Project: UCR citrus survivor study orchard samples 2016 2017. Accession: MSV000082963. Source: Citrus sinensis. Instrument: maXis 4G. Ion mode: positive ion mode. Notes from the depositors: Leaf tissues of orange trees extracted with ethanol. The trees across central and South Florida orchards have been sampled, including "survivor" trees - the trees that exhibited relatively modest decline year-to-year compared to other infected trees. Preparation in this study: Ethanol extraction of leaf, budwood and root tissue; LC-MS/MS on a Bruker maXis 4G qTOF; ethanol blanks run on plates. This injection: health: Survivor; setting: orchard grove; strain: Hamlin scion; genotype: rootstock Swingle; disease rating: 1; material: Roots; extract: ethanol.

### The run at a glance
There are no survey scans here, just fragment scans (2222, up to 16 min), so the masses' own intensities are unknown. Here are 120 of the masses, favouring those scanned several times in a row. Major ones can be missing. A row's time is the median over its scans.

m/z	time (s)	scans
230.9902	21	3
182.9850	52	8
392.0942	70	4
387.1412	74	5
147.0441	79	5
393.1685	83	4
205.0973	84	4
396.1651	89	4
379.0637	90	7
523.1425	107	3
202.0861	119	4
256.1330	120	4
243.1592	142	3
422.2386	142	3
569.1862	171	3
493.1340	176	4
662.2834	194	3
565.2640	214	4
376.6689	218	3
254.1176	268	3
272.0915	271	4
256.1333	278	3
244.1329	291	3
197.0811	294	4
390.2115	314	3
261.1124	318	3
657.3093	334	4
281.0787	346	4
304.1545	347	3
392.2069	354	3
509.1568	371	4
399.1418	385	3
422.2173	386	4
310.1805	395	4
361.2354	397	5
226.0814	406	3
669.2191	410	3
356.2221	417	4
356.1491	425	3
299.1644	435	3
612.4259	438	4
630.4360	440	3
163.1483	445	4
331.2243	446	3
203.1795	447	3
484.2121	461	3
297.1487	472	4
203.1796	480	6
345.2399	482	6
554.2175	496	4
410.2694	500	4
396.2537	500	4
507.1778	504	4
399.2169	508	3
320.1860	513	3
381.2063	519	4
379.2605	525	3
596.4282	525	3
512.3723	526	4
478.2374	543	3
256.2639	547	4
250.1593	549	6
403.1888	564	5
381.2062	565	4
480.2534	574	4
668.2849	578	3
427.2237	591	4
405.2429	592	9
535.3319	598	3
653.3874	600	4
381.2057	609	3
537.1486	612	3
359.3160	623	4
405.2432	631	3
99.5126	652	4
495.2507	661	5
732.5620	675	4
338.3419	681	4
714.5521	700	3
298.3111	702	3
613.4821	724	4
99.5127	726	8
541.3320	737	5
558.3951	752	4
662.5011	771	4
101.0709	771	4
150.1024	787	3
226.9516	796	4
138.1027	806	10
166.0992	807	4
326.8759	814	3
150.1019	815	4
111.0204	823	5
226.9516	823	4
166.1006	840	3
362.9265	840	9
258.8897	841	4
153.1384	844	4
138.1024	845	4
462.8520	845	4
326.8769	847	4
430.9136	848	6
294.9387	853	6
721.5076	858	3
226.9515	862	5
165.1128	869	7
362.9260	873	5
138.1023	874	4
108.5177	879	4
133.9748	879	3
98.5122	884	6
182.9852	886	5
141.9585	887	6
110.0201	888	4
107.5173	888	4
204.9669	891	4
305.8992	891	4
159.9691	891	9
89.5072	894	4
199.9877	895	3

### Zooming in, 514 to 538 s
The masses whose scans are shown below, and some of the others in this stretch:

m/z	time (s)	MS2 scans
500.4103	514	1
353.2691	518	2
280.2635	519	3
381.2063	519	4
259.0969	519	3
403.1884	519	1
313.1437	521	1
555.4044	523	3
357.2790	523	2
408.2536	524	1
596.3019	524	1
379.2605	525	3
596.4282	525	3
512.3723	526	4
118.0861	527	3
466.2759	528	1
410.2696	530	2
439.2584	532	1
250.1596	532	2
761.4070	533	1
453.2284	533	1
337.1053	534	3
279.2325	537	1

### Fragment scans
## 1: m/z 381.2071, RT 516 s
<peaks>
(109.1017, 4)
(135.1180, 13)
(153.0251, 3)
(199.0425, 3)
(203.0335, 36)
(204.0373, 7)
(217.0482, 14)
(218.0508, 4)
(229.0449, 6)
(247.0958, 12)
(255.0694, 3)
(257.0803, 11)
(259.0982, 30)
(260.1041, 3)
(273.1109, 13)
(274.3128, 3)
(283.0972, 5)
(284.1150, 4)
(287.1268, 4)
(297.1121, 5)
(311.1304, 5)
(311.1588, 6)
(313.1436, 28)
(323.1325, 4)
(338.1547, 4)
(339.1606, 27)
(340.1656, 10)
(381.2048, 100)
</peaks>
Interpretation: Ion C24H29O4+, likely [M+H]+ of C24H28O4; structure open.
Candidates for C24H28O4 [M+H]+, with the chance of each: Kinocoumarin, C=CC(C)(C)C1=Cc2c(c(C(C)(C)C=C)c3oc(=O)ccc3c2O)OC1(C)C: 8%; Clausarin, C=CC(C)(C)c1cc2c(O)c3c(c(C(C)(C)C=C)c2oc1=O)OC(C)(C)C=C3: 6%; something else: 86%
Annotated peaks: 109.1017 C8H13+; 135.1180 C10H15+; 203.0335 C11H7O4+ loss of C13H22; 217.0482 C12H9O4+ loss of C12H20; 247.0958 C14H15O4+ loss of C10H14; 257.0803 C15H13O4+ loss of C9H16; 259.0982 C15H15O4+ loss of C9H14; 273.1109 C16H17O4+ loss of C8H12; 283.0972 C17H15O4+ loss of C7H14; 287.1268 C17H19O4+ loss of C7H10; 297.1121 C18H17O4+ loss of C6H12; 311.1304 C19H19O4+ loss of C5H10; 313.1436 C19H21O4+ loss of C5H8; 339.1606 C21H23O4+ loss of C3H6; 381.2048 precursor

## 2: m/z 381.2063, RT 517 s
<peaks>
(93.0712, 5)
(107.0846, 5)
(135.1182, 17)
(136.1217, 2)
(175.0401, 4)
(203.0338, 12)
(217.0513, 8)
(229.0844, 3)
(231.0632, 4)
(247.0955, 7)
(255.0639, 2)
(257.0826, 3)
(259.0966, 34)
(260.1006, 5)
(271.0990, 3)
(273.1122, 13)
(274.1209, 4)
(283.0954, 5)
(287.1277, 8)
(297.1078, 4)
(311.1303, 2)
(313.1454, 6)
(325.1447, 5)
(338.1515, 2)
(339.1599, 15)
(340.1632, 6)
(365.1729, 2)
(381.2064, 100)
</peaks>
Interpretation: Ion C24H29O4+, likely [M+H]+ of C24H28O4; structure open.
Candidates for C24H28O4 [M+H]+, with the chance of each: Kinocoumarin, C=CC(C)(C)C1=Cc2c(c(C(C)(C)C=C)c3oc(=O)ccc3c2O)OC1(C)C: 8%; Clausarin, C=CC(C)(C)c1cc2c(O)c3c(c(C(C)(C)C=C)c2oc1=O)OC(C)(C)C=C3: 6%; something else: 86%
Annotated peaks: 93.0712 C7H9+; 107.0846 C8H11+; 135.1182 C10H15+; 175.0401 C10H7O3+; 203.0338 C11H7O4+ loss of C13H22; 217.0513 C12H9O4+ loss of C12H20; 229.0844 C14H13O3+ loss of C10H16O; 231.0632 C13H11O4+ loss of C11H18; 247.0955 C14H15O4+ loss of C10H14; 255.0639 C15H11O4+ loss of C9H18; 257.0826 C15H13O4+ loss of C9H16; 259.0966 C15H15O4+ loss of C9H14; 273.1122 C16H17O4+ loss of C8H12; 283.0954 C17H15O4+ loss of C7H14; 287.1277 C17H19O4+ loss of C7H10; 311.1303 C19H19O4+ loss of C5H10; 313.1454 C19H21O4+ loss of C5H8; 325.1447 C20H21O4+ loss of C4H8; 339.1599 C21H23O4+ loss of C3H6; 365.1729 C23H25O4+ loss of CH4; 381.2064 precursor

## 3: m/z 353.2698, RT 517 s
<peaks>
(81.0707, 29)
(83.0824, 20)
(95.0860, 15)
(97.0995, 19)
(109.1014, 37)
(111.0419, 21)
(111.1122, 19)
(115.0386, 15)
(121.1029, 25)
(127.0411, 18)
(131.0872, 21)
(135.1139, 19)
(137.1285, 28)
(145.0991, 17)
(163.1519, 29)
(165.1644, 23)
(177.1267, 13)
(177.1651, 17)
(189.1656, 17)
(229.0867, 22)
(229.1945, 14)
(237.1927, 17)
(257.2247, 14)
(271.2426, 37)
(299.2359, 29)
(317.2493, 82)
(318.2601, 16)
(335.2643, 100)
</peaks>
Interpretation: Best ion formula, uncertain: C21H37O4+.

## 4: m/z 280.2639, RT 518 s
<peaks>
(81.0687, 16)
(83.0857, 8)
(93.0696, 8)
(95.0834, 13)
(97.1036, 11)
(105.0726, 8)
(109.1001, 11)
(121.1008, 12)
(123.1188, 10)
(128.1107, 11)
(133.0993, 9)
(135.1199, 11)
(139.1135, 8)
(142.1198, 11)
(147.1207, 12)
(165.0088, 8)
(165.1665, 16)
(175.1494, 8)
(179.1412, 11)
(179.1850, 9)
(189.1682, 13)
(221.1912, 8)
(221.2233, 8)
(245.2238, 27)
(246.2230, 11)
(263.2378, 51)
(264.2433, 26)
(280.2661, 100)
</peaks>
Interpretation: A weak lead: FA 18:2 amide, C18H33NO, [M+H]+.

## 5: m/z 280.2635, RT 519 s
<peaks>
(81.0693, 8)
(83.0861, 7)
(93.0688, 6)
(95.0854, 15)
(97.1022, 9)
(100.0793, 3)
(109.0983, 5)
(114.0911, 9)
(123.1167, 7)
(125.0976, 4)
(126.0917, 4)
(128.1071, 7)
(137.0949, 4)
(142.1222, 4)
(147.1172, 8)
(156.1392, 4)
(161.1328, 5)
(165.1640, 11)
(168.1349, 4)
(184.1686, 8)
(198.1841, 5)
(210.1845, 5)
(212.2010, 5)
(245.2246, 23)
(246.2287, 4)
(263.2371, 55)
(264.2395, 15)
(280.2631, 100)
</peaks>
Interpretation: Likely the lipid FA 18:2 amide (C18H33NO, [M+H]+).
Annotated peaks: 81.0693 C6H9+ loss of C12H25NO; 83.0861 C6H11+ loss of C12H23NO; 93.0688 C7H9+ loss of C11H25NO; 95.0854 C7H11+ loss of C11H23NO; 97.1022 C7H13+ loss of C11H21NO; 114.0911 C6H12NO+ loss of C12H22; 123.1167 C9H15+ loss of C9H19NO; 126.0917 C7H12NO+ loss of C11H22; 128.1071 C7H14NO+ loss of C11H20; 137.0949 C9H13O+ loss of C9H21N; 142.1222 C8H16NO+ loss of C10H18; 147.1172 C11H15+; 156.1392 C9H18NO+ loss of C9H16; 165.1640 C12H21+ loss of C6H13NO; 184.1686 C11H22NO+ loss of C7H12; 198.1841 C12H24NO+ loss of C6H10; 210.1845 C13H24NO+ loss of C5H10; 212.2010 C13H26NO+ loss of C5H8; 245.2246 C18H29+ loss of H2O + NH3; 263.2371 C18H31O+ loss of NH3; 280.2631 precursor

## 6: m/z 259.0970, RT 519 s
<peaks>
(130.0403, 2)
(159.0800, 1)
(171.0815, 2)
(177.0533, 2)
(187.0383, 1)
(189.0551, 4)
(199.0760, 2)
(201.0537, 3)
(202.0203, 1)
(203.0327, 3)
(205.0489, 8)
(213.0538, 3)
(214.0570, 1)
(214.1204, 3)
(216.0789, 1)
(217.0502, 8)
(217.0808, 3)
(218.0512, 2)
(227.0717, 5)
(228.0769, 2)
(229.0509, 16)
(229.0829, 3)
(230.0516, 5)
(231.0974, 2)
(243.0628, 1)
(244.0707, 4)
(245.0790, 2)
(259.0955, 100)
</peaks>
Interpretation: Ion C15H15O4+, likely [M+H]+ of C15H14O4; structure open.
Candidates for C15H14O4 [M+H]+, with the chance of each: Xanthoxyletin, COc1c2c(cc3oc(=O)ccc13)OC(C)(C)C=C2: 24%; 5-Methoxyseselin, COc1cc2c(c3oc(=O)ccc13)C=CC(C)(C)O2: 7%; something else: 69%
Annotated peaks: 159.0800 C11H11O+ loss of C4H4O3; 171.0815 C12H11O+ loss of C3H4O3; 177.0533 C10H9O3+ loss of C5H6O; 187.0383 C11H7O3+ loss of C4H8O; 189.0551 C11H9O3+ loss of C4H6O; 199.0760 C13H11O2+ loss of C2H4O2; 201.0537 C12H9O3+ loss of C3H6O; 203.0327 C11H7O4+ loss of C4H8; 205.0489 C11H9O4+ loss of C4H6; 213.0538 C13H9O3+ loss of C2H6O; 217.0502 C12H9O4+ loss of C3H6; 227.0717 C14H11O3+ loss of CH4O; 229.0509 C13H9O4+ loss of C2H6; 245.0790 C14H13O4+ loss of CH2; 259.0955 precursor

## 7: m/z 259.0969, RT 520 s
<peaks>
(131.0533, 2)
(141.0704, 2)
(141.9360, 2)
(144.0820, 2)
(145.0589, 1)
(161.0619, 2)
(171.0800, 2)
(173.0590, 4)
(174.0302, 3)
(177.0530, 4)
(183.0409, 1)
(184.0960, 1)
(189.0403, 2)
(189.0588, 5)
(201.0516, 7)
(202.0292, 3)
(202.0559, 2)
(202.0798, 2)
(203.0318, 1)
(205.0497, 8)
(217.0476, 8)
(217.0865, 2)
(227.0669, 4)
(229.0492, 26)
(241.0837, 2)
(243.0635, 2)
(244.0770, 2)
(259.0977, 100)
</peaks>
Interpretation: Ion C15H15O4+, likely [M+H]+ of C15H14O4; structure open.
Candidates for C15H14O4 [M+H]+, with the chance of each: Xanthoxyletin, COc1c2c(cc3oc(=O)ccc13)OC(C)(C)C=C2: 24%; 5-Methoxyseselin, COc1cc2c(c3oc(=O)ccc13)C=CC(C)(C)O2: 7%; something else: 69%
Annotated peaks: 141.0704 C11H9+ loss of C4H6O4; 171.0800 C12H11O+ loss of C3H4O3; 173.0590 C11H9O2+ loss of C4H6O2; 177.0530 C10H9O3+ loss of C5H6O; 205.0497 C11H9O4+ loss of C4H6; 217.0476 C12H9O4+ loss of C3H6; 217.0865 C13H13O3+ loss of C2H2O; 229.0492 C13H9O4+ loss of C2H6; 243.0635 C14H11O4+ loss of CH4; 259.0977 precursor

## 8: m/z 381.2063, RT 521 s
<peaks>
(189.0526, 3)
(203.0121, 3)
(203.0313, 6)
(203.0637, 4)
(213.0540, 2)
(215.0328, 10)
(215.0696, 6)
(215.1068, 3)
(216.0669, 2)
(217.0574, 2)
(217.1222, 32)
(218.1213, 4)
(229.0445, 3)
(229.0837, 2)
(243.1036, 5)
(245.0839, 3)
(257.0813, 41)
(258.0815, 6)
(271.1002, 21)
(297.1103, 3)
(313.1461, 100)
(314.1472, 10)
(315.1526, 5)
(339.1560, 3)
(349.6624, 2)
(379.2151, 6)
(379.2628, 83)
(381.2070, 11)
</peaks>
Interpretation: Ion C24H29O4+, likely [M+H]+ of C24H28O4; structure open.
Candidates for C24H28O4 [M+H]+, with the chance of each: Ponfolin, C=CC(C)(C)Oc1c2c(c(C(C)(C)C=C)c3oc(=O)ccc13)OC(C)(C)C=C2: 34%; something else: 66%
Annotated peaks: 215.0328 C12H7O4+ loss of C12H22; 215.0696 C13H11O3+ loss of C11H18O; 217.1222 C14H17O2+ loss of C10H12O2; 243.1036 C15H15O3+ loss of C9H14O; 257.0813 C15H13O4+ loss of C9H16; 313.1461 C19H21O4+ loss of C5H8; 381.2070 precursor

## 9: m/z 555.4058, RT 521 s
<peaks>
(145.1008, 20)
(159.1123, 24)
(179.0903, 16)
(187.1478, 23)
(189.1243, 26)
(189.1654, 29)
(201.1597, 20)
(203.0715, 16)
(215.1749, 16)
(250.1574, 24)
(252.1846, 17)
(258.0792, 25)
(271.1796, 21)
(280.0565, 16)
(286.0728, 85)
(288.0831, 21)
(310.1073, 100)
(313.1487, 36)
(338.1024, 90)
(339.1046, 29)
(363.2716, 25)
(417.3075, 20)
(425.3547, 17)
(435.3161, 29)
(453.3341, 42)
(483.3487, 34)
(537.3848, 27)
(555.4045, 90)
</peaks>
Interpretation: Best ion formula, uncertain: C35H55O5+. This scan alone may not settle the call.

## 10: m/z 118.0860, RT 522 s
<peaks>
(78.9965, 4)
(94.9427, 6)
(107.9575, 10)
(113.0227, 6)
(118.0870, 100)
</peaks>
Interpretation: Best ion formula, uncertain: C5H12NO2+.

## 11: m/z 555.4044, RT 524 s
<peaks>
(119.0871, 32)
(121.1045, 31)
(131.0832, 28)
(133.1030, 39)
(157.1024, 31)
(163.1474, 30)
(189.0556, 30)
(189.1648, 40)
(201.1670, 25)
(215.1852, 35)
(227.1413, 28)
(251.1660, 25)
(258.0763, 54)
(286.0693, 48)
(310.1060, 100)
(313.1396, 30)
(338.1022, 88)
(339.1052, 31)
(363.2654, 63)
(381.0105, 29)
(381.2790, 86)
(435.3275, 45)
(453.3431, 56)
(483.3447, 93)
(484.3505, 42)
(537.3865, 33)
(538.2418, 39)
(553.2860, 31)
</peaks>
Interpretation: Best ion formula, uncertain: C35H55O5+. This scan alone may not settle the call.

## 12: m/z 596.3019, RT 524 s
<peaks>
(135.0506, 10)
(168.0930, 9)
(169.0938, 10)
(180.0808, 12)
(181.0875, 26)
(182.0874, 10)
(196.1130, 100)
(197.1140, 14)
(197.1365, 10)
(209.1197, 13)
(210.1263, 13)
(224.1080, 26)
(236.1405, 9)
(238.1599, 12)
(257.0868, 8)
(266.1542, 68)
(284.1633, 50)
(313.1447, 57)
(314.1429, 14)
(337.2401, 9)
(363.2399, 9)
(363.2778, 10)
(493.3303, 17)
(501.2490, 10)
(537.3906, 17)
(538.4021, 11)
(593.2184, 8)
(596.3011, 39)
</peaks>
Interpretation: Best ion formula, uncertain: C38H38N5O2+.
Annotated peaks: 180.0808 C13H10N+; 196.1130 C14H14N+; 210.1263 C15H16N+; 224.1080 C15H14NO+; 236.1405 C12H18N3O2+; 238.1599 C17H20N+; 266.1542 C18H20NO+; 284.1633 C18H22NO2+; 313.1447 C20H17N4+; 337.2401 C21H29N4+; 363.2399 C24H31N2O+; 596.3011 precursor

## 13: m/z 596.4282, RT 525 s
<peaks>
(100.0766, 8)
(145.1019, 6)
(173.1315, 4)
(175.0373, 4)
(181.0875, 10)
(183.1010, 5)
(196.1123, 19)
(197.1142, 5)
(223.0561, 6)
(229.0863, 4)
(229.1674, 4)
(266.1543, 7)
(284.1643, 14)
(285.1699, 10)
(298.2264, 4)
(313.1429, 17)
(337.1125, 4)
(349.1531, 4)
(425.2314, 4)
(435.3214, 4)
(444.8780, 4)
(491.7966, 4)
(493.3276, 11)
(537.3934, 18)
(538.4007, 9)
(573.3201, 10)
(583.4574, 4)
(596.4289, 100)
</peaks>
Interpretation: Ranked ion formulas (unconfirmed): C37H58NO5+, score 0.18. Small ions: 145.1019 C11H13+, 100.0766 C5H10NO+.

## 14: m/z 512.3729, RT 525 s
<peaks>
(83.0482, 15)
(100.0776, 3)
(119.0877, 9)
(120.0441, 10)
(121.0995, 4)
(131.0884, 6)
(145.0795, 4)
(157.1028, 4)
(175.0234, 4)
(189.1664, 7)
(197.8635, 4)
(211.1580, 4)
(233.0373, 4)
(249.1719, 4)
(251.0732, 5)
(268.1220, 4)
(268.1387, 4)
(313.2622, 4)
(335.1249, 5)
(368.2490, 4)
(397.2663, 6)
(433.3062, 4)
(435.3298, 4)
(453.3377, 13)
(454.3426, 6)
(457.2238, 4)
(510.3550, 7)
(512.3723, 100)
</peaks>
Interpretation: Best ion formula, uncertain: C32H50NO4+.

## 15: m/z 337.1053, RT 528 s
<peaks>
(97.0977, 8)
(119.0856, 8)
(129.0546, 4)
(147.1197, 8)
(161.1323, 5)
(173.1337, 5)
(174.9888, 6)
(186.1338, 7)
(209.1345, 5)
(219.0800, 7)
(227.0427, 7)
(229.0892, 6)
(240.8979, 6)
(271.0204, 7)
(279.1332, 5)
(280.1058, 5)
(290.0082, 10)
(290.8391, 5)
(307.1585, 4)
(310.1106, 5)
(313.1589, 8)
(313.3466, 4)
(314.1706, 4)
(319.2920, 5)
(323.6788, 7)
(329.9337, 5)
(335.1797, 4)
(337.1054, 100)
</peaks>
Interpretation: Best ion formula, uncertain: C18H18NaO5+. This scan alone may not settle the call.

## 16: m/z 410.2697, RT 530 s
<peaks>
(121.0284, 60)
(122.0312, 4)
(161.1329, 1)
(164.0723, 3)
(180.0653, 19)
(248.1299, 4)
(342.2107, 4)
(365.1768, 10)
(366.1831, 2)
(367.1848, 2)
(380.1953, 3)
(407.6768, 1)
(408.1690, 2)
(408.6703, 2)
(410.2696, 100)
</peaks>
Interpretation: Best ion formula, uncertain: C26H36NO3+. This scan alone may not settle the call.
Annotated peaks: 121.0284 C7H5O2+; 180.0653 C9H10NO3+; 248.1299 C14H18NO3+ loss of C12H18; 410.2696 precursor

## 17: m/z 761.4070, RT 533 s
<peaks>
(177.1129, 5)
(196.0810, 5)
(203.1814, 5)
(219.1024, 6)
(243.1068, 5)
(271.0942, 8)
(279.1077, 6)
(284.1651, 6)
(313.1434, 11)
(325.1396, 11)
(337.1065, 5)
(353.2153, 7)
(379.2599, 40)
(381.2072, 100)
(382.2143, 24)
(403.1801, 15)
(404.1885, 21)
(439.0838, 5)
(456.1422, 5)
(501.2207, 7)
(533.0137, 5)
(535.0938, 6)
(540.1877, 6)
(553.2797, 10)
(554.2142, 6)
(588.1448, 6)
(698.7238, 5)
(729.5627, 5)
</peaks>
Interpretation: Best ion formula, uncertain: C48H57O8+.
Annotated peaks: 219.1024 C13H15O3+; 243.1068 C8H19O8+; 271.0942 C16H15O4+; 279.1077 C11H19O8+; 313.1434 C19H21O4+; 337.1065 C20H17O5+; 353.2153 C16H33O8+; 379.2599 C26H35O2+; 381.2072 C24H29O4+; 439.0838 C26H15O7+; 553.2797 C32H41O8+

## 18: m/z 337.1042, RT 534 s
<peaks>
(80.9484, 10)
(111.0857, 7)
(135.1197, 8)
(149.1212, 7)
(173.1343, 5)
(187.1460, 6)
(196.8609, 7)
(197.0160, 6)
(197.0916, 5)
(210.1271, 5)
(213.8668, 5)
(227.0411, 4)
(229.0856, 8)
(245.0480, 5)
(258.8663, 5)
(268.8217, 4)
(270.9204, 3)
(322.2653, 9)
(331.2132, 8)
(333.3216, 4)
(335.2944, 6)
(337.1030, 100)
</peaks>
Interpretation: Best ion formula, uncertain: C18H18NaO5+. This scan alone may not settle the call.

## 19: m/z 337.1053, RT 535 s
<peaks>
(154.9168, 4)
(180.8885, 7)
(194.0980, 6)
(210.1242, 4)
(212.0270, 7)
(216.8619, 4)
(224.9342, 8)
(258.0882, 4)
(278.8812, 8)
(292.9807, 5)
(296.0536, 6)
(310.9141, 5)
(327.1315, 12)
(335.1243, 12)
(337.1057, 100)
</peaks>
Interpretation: Best ion formula, uncertain: C18H18NaO5+. This scan alone may not settle the call.

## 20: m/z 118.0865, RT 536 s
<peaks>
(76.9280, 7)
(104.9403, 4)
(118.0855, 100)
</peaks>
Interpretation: Best ion formula, uncertain: C5H12NO2+. This scan alone may not settle the call.

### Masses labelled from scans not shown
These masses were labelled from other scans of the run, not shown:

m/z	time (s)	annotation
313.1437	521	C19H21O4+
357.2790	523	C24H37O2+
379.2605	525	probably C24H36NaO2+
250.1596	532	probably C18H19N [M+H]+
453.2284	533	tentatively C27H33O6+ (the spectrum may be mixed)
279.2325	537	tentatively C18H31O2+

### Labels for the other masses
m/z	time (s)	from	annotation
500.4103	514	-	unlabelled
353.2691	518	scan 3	tentatively C21H37O4+
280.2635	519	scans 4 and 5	likely FA 18:2 amide, C18H33NO [M+H]+
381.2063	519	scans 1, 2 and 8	probably C24H28O4 [M+H]+
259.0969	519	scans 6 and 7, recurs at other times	probably C15H14O4 [M+H]+ (perhaps background, or a peak's tail)
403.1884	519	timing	probably [M+Na]+ of the molecule that gives 381.2063 (C24H28O4)
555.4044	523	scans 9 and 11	tentatively C35H55O5+
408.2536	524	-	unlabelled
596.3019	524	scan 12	tentatively C38H38N5O2+
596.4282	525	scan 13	unlabelled
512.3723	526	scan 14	tentatively C32H50NO4+
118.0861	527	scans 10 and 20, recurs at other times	tentatively C5H12NO2+ (perhaps background, or a peak's tail)
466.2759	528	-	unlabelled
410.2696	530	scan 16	tentatively C26H36NO3+
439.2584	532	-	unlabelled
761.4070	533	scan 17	tentatively C48H57O8+
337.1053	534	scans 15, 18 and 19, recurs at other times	tentatively C18H18NaO5+ (perhaps background, or a peak's tail)

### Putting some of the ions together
- At 519 s, 2 masses probably come from one molecule, C24H28O4: 381.2063 [M+H]+ and 403.1884 [M+Na]+.